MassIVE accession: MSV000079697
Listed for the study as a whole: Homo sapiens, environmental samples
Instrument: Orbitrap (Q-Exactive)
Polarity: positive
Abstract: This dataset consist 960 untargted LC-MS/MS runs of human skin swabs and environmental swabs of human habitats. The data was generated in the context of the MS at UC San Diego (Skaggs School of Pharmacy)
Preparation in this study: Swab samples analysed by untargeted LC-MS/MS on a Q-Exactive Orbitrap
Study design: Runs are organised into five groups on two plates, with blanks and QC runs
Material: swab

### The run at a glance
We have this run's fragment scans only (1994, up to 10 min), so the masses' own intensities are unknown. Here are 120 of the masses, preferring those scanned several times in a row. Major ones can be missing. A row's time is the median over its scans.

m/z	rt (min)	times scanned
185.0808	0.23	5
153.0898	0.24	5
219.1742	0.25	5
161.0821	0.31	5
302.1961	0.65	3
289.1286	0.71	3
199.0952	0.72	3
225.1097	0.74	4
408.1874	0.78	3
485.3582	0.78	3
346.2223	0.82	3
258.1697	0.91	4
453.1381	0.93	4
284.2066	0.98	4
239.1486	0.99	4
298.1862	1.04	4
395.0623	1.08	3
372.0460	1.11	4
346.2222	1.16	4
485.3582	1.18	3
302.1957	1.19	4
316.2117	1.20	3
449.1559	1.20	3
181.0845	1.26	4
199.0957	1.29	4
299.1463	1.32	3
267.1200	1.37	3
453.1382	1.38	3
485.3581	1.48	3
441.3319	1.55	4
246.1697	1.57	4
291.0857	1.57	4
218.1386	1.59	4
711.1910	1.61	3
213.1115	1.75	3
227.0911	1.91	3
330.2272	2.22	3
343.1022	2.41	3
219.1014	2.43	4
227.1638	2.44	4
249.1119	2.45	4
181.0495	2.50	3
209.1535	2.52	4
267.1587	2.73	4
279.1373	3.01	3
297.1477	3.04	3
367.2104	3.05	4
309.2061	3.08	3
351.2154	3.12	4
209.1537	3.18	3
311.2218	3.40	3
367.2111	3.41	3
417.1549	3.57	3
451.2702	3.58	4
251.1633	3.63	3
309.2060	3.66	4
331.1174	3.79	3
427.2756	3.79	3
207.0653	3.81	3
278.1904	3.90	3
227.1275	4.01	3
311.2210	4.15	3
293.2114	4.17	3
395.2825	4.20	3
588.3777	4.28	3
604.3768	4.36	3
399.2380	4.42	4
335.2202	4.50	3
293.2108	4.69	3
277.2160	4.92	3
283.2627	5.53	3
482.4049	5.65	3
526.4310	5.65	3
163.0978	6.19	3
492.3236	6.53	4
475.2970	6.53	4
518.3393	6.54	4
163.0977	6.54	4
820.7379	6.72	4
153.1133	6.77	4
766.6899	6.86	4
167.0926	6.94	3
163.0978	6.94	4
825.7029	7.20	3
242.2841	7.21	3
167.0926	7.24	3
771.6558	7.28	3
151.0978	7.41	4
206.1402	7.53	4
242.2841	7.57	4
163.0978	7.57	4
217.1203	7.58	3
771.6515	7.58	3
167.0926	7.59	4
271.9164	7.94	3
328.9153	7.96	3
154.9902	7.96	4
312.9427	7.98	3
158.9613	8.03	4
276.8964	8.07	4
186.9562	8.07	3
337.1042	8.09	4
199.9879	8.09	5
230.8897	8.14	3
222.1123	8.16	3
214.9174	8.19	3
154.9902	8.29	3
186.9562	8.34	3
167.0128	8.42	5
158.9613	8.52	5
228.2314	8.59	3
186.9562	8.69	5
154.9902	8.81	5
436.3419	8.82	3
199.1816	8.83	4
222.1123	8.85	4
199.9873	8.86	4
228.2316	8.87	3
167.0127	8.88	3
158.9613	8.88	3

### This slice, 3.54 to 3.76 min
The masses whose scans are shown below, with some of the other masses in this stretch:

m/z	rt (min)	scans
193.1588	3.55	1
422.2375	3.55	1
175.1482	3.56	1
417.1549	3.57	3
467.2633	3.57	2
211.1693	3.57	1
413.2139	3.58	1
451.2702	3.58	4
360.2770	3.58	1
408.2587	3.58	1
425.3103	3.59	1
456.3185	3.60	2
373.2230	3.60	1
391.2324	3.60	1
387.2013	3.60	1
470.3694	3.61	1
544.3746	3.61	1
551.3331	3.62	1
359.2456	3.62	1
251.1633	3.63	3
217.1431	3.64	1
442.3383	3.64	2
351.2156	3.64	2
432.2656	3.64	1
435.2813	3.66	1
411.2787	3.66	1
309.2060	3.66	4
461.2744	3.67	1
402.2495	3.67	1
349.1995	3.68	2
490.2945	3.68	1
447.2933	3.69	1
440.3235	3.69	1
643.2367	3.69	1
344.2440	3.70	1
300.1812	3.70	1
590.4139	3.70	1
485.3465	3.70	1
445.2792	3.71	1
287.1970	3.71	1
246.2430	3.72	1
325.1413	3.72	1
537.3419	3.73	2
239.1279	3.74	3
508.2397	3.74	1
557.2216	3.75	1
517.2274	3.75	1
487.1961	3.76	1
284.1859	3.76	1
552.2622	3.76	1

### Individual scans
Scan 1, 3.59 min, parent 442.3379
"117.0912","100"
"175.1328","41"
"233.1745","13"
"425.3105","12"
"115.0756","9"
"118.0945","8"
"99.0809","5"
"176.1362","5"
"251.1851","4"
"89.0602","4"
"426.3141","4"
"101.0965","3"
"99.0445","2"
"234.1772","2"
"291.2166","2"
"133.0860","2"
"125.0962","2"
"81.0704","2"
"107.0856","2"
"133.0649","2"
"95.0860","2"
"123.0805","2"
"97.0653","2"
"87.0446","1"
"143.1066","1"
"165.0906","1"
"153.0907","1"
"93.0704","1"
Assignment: Likely PPG (7), CC(O)COC(C)COC(C)COC(C)COC(C)COC(C)COC(C)CO (C21H44O8, [M+NH4]+).
Candidates for C21H44O8 [M+NH4]+, with the chance of each:
  PPG (7), CC(O)COC(C)COC(C)COC(C)COC(C)COC(C)COC(C)CO (0.74)
  CC(O)COCC(C)OCC(C)OCC(C)OCC(C)OCC(C)OCC(C)O (0.04)
  not listed (0.22)

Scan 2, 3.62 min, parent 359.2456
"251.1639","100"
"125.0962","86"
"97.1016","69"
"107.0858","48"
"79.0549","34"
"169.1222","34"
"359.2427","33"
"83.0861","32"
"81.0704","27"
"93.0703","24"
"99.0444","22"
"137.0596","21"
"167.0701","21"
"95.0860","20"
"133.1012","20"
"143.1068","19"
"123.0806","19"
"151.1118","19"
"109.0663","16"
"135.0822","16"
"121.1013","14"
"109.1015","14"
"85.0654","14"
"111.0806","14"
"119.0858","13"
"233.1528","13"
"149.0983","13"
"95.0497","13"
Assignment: Fragments with one fitting formula: 107.0858 C8H11+, 97.1016 C7H13+, 83.0861 C6H11+, 81.0704 C6H9+, 79.0549 C6H7+.

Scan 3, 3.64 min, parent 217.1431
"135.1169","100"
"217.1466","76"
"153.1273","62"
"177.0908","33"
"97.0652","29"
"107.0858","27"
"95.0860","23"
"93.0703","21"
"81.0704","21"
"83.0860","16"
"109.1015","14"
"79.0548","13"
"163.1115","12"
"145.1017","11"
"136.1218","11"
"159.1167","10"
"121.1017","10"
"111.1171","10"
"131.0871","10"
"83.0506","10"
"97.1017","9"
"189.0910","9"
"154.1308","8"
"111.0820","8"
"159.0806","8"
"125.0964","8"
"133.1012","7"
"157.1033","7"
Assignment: Mass differences fit 3 H2O to 163.1115, CH2O2 + H2O to 153.1273. Fragments with one fitting formula: 109.1015 C8H13+, 97.0652 C6H9O+, 95.0860 C7H11+, 83.0860 C6H11+, 81.0704 C6H9+.

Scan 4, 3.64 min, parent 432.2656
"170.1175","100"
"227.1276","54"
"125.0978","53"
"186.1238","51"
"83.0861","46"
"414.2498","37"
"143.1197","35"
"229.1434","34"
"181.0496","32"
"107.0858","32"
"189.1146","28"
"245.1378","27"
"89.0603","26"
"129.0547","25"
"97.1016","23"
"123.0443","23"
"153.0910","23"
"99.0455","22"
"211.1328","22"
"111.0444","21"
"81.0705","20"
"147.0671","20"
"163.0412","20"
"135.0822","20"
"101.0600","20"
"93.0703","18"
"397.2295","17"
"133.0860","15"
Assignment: Mass differences fit H2O + NH3 to 397.2295. Fragments with one fitting formula: 123.0443 C7H7O2+, 107.0858 C8H11+, 97.1016 C7H13+, 89.0603 C4H9O2+, 83.0861 C6H11+.

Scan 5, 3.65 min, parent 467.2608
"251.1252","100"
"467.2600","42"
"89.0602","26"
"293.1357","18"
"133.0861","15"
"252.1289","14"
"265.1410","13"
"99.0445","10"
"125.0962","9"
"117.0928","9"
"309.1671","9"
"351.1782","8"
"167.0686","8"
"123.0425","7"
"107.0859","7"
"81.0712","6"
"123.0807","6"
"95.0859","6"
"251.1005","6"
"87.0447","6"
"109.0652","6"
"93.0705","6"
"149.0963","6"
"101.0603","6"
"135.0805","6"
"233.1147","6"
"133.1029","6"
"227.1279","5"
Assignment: Best ion formula, uncertain: C23H40NaO8+. This spectrum alone may not be enough to confirm it.

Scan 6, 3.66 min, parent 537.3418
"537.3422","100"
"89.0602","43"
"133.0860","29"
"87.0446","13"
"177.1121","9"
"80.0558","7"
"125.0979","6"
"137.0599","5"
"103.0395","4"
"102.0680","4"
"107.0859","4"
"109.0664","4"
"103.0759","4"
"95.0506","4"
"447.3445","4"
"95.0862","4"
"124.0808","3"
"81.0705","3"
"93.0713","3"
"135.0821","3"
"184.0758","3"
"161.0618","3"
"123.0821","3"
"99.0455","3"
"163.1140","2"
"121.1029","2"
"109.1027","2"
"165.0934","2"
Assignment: Fragments with one fitting formula: 107.0859 C8H11+, 103.0759 C5H11O2+, 103.0395 C4H7O3+, 89.0602 C4H9O2+, 87.0446 C4H7O2+.

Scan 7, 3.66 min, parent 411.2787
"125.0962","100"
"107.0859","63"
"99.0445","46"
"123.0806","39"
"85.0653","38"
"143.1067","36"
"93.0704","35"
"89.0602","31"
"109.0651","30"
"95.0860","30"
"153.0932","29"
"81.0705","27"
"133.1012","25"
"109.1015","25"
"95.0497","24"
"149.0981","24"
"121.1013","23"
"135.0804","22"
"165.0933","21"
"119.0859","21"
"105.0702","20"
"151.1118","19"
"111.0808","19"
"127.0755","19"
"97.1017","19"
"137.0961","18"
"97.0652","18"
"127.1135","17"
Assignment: Fragments with one fitting formula: 107.0859 C8H11+, 99.0445 C5H7O2+, 93.0704 C7H9+, 89.0602 C4H9O2+, 85.0653 C5H9O+.

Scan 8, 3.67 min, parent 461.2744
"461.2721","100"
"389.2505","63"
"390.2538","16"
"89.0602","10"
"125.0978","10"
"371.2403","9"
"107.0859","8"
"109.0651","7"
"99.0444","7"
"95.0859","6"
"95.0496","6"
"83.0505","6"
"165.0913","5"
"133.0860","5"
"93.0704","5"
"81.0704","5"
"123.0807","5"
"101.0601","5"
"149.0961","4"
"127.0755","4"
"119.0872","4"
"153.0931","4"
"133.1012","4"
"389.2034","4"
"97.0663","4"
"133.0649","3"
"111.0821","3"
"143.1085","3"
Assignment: Best ion formula, uncertain: C21H42NaO9+. This scan alone may not settle the call.
Candidates for C21H42O9 [M+Na]+, with the chance of each:
  CC(O)COC(C)COC(C)COC(C)COC(C)COC(C)COCCC(=O)O (0.13)
  CC(O)COC(C)COC(C)COC(C)COC(C)COC(C)COC(C)C(=O)O (in silico) (0.06)
  not listed (0.81)

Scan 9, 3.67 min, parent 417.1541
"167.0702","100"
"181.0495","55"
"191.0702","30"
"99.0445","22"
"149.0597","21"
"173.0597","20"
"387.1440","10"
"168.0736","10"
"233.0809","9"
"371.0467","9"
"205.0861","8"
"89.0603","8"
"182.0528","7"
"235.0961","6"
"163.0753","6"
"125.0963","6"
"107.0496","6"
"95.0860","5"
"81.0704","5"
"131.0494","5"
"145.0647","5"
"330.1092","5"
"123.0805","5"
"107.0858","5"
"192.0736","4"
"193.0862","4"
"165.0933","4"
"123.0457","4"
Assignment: Fragment formulas: 181.0495 C9H9O4+, 167.0702 C9H11O3+. C22H25O8+; most likely C22H24O8 as [M+H]+. No structure assigned.
Candidates, with the chance of each:
  COc1cc(C2OCC3C(c4cc(OC)c5c(c4)OCO5)OCC23)cc(OC)c1O as [M+H]+ (0.07)
  COc1cc(C2OCC3C(c4cc(OC)c(O)c(OC)c4)OCC23)cc(C=O)c1O as [M+H]+ (0.04)
  Ciwujiatone, COc1cc(C(=O)C2COC(c3cc(OC)c(O)c(OC)c3)C2CO)cc(OC)c1O as [M+H-H2O]+ (0.04)
  1-Acetoxypinoresinol, COc1cc(C2OCC3(OC(C)=O)C(c4ccc(O)c(OC)c4)OCC23)ccc1O as [M+H]+ (0.04)
  not listed (0.81)

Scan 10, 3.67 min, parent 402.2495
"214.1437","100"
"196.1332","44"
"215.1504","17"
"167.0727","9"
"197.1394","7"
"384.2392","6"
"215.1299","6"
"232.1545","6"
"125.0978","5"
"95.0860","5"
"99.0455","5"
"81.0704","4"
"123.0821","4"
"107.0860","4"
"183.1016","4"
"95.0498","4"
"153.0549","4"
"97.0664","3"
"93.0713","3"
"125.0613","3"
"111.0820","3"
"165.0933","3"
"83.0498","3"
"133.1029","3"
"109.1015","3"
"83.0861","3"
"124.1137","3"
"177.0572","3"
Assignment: Fragments: 384.2392 C20H34NO6+, 232.1545 C11H22NO4+, 214.1437 C11H20NO3+, 196.1332 C11H18NO2+, 95.0860 C7H11+, 81.0704 C6H9+. C20H36NO7+; most likely C20H35NO7 as [M+H]+. No structure assigned.
Candidates for C20H35NO7 [M+H]+, with the chance of each:
  O=C(O)CCCCCCCC(=O)NCCOC(=O)CCCCCCCC(=O)O (in silico) (0.14)
  not listed (0.86)

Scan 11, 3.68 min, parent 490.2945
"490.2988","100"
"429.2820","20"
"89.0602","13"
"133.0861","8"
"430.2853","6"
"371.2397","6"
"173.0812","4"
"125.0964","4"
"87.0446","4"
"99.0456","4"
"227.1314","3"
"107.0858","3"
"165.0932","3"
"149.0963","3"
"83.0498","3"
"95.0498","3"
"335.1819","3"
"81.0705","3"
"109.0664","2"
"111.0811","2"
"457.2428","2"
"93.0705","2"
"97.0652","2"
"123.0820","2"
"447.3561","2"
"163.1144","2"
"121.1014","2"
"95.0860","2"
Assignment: Fragments with one fitting formula: 149.0963 C10H13O+, 107.0858 C8H11+, 89.0602 C4H9O2+, 87.0446 C4H7O2+, 83.0498 C5H7O+.

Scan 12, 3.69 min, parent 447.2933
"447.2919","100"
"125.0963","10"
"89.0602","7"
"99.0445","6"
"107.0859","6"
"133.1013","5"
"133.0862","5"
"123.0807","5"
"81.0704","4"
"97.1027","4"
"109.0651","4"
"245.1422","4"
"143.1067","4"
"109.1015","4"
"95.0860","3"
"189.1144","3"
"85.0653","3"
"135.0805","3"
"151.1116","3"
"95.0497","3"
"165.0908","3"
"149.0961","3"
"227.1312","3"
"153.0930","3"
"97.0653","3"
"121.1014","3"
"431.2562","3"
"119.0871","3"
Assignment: Elutes with scan 1, and the two masses fit one molecule, C21H44O8, as [M+NH4]+ there and [M+Na]+ here. The ion is then C21H44NaO8+.

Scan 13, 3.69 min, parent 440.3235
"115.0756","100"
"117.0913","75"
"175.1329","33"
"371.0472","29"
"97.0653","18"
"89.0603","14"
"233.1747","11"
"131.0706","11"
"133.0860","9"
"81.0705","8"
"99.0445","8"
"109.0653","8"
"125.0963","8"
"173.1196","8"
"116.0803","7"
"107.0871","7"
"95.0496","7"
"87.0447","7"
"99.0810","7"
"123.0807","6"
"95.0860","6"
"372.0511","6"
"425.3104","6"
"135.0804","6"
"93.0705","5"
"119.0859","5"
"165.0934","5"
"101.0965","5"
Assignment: Best ion formula, uncertain: C21H46NO8+. This scan alone may not settle the call.

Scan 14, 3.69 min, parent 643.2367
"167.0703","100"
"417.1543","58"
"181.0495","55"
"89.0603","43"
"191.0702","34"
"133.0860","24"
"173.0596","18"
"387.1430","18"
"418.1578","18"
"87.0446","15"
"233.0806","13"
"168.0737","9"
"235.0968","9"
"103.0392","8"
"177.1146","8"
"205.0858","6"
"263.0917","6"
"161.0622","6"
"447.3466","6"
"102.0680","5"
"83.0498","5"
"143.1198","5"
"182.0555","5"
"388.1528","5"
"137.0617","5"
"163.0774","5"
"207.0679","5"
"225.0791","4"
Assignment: C33H39O13+; most likely C33H38O13 as [M+H]+. No structure assigned.

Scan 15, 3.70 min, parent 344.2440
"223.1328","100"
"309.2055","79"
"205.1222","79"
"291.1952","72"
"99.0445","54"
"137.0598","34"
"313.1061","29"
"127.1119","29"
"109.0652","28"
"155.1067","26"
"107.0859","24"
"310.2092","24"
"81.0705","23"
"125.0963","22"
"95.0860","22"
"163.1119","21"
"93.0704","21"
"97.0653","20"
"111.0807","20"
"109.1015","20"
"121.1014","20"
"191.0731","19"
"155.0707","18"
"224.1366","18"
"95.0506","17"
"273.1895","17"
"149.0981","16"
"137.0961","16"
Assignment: Peaks explained: 309.2055 C18H29O4+, 291.1952 C18H27O3+, 99.0445 C5H7O2+. C18H34NO5+; most likely C18H30O5 as [M+NH4]+. No structure assigned.

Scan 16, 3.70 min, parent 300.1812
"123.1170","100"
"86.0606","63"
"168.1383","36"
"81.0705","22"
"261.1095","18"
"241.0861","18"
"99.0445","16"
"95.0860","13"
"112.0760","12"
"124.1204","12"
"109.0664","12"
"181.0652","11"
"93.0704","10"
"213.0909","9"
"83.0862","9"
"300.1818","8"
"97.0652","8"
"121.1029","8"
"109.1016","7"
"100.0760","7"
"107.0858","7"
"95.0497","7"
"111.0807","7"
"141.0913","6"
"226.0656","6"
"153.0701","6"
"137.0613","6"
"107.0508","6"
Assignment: Mass differences fit C5H8O4 to 168.1383. Assigned ions: 123.1170 C9H15+, 86.0606 C4H8NO+. Best ion formula, uncertain: C15H26NO5+.

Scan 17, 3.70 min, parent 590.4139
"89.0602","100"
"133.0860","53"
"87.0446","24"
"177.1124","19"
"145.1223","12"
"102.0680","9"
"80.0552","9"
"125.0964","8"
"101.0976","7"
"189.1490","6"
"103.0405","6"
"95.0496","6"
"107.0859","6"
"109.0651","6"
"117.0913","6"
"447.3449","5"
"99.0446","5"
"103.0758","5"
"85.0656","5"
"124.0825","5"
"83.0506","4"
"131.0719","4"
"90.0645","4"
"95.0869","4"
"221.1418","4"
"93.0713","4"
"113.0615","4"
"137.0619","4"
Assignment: Assigned ions: 177.1124 C8H17O4+, 145.1223 C8H17O2+, 89.0602 C4H9O2+, 87.0446 C4H7O2+. Best ion formula, uncertain: C27H60NO12+.

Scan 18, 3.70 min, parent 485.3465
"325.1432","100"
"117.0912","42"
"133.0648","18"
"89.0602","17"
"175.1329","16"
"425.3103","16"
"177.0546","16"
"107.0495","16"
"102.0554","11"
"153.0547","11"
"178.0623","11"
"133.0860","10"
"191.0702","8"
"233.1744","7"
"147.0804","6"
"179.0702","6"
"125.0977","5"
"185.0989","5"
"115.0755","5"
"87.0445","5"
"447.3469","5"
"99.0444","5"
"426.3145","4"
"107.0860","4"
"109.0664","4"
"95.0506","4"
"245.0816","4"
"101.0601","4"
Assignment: Fragments with one fitting formula: 117.0912 C6H13O2+, 115.0755 C6H11O2+, 107.0495 C7H7O+, 102.0554 C4H8NO2+, 89.0602 C4H9O2+.

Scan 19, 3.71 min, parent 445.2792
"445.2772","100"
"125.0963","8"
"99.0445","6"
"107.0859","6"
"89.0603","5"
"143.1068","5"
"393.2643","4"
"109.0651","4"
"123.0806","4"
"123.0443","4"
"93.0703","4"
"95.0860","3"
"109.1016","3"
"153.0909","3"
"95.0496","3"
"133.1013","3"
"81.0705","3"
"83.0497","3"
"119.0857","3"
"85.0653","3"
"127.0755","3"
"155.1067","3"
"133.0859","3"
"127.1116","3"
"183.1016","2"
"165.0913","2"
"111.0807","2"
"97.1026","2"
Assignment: Candidate ion formulas, none certain: C23H41O8+ 0.80. If right, neutral C23H40O8, [M+H]+. Under C23H41O8+: assigned product ions: 143.1068 C8H15O2+, 123.0443 C7H7O2+, 109.0651 C7H9O+, 107.0859 C8H11+, 99.0445 C5H7O2+, 89.0603 C4H9O2+. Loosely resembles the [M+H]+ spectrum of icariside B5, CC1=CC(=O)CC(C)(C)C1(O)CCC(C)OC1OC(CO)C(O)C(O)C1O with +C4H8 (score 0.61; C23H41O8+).

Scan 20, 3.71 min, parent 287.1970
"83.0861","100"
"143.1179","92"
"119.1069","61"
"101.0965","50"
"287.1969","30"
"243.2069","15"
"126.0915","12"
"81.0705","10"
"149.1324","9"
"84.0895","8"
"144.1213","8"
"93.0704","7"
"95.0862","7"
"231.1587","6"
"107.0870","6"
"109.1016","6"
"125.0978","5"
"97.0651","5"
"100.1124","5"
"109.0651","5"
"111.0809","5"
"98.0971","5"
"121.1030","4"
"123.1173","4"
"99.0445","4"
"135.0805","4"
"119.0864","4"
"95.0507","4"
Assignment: Mass differences fit CO2 to 243.2069. Fragments: 143.1179 C7H15N2O+, 119.1069 C6H15O2+, 83.0861 C6H11+. C14H27N2O4+; most likely C14H26N2O4 as [M+H]+. No structure assigned.

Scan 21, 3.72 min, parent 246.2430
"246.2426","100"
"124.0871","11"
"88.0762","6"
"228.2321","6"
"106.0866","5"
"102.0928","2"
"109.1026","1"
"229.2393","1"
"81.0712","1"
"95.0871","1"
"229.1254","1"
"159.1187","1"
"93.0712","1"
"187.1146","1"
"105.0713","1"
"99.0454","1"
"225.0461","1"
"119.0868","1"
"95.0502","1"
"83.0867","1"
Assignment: Mass differences fit H2O to 228.2321. Composition C14H32NO2+; not identified further.

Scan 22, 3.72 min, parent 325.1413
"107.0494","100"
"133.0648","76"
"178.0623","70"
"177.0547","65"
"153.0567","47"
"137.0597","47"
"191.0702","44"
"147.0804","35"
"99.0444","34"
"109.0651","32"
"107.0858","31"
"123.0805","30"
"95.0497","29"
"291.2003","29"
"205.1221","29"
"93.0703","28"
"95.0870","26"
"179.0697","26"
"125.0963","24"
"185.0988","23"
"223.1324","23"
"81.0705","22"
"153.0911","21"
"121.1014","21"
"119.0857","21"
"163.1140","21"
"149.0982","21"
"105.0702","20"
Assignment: Fragments with one fitting formula: 109.0651 C7H9O+, 107.0858 C8H11+, 107.0494 C7H7O+, 99.0444 C5H7O2+, 95.0497 C6H7O+.

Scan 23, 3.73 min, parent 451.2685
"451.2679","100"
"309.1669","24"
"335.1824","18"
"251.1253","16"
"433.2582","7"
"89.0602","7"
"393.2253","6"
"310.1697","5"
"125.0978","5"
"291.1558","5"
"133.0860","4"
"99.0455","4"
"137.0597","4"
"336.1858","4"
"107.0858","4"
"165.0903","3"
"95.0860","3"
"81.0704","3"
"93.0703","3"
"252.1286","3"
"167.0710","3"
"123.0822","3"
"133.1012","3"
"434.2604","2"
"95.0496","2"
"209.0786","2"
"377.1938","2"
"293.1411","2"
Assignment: Mass differences fit H2O to 433.2582. Fragments with one fitting formula: 107.0858 C8H11+, 95.0860 C7H11+, 93.0703 C7H9+, 89.0602 C4H9O2+, 81.0704 C6H9+. Candidate ion formulas, none certain: C23H40NaO7+ 0.19.

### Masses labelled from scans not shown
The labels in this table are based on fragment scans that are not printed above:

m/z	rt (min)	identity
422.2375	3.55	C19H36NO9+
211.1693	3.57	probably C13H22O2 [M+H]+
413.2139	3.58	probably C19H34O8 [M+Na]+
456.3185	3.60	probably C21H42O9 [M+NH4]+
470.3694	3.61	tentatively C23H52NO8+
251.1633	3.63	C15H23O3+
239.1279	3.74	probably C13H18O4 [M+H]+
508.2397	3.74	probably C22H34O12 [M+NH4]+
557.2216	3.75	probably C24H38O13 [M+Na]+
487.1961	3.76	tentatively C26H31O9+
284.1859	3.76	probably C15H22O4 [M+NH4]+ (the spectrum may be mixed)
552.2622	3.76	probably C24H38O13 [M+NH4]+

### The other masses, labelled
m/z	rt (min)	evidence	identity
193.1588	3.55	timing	probably [M+H-H2O]+ of the molecule that gives 211.1693 (C13H22O2)
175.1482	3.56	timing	probably [M+H-2H2O]+ of the molecule that gives 211.1693 (C13H22O2)
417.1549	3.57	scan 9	probably C22H24O8 [M+H]+
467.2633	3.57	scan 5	tentatively C23H40NaO8+
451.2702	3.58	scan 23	unknown
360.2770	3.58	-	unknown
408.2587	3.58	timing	probably [M+NH4]+ of the molecule that gives 413.2139 (C19H34O8)
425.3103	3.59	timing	probably [M+H]+ of the molecule that gives 442.3383 (likely PPG (7)), usually a lab contaminant
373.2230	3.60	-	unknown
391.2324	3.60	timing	probably [M+H]+ of the molecule that gives 413.2139 (C19H34O8)
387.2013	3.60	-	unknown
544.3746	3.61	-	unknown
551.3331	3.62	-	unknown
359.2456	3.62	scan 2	unknown
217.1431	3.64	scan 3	unknown
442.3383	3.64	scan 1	likely PPG (7), C21H44O8 [M+NH4]+, usually a lab contaminant
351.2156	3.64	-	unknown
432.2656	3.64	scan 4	unknown
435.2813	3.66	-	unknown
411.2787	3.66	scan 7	unknown
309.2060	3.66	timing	probably [M+H-H2O]+ of the molecule that gives 344.2440 (C18H30O5)
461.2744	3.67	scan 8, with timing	probably [M+Na]+ of the molecule that gives 456.3185 (C21H42O9)
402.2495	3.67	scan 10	probably C20H35NO7 [M+H]+
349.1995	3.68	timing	probably [M+Na]+ of the molecule that gives 344.2440 (C18H30O5)
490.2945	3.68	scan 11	unknown
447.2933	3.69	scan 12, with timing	probably [M+Na]+ of the molecule that gives 442.3383 (likely PPG (7)), usually a lab contaminant
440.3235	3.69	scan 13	tentatively C21H46NO8+
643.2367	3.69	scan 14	probably C33H38O13 [M+H]+
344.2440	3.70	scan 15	probably C18H30O5 [M+NH4]+
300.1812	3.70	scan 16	tentatively C15H26NO5+
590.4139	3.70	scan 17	tentatively C27H60NO12+
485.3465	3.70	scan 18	unknown
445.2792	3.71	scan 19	unknown
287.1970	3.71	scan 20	probably C14H26N2O4 [M+H]+
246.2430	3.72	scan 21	C14H32NO2+
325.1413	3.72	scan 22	unknown
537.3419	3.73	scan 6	unknown
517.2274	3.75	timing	probably [M+H-H2O]+ of the molecule that gives 557.2216 (C24H38O13)

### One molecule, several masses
- At 3.57 min, 3 masses probably come from one molecule, C13H22O2: 211.1693 [M+H]+, 193.1588 [M+H-H2O]+ and 175.1482 [M+H-2H2O]+.
- At 3.58 min, 3 masses probably come from one molecule, C19H34O8: 413.2139 [M+Na]+, 391.2324 [M+H]+ and 408.2587 [M+NH4]+.
- At 3.60 min, 2 masses probably come from one molecule, C21H42O9: 456.3185 [M+NH4]+ and 461.2744 [M+Na]+.
- At 3.64 min, 3 masses probably come from one molecule, likely PPG (7) (C21H44O8), usually a lab contaminant: 442.3383 [M+NH4]+, 425.3103 [M+H]+ and 447.2933 [M+Na]+.
- At 3.70 min, 3 masses probably come from one molecule, C18H30O5: 344.2440 [M+NH4]+, 349.1995 [M+Na]+ and 309.2060 [M+H-H2O]+.
- At 3.75 min, 2 masses probably come from one molecule, C24H38O13: 557.2216 [M+Na]+ and 517.2274 [M+H-H2O]+.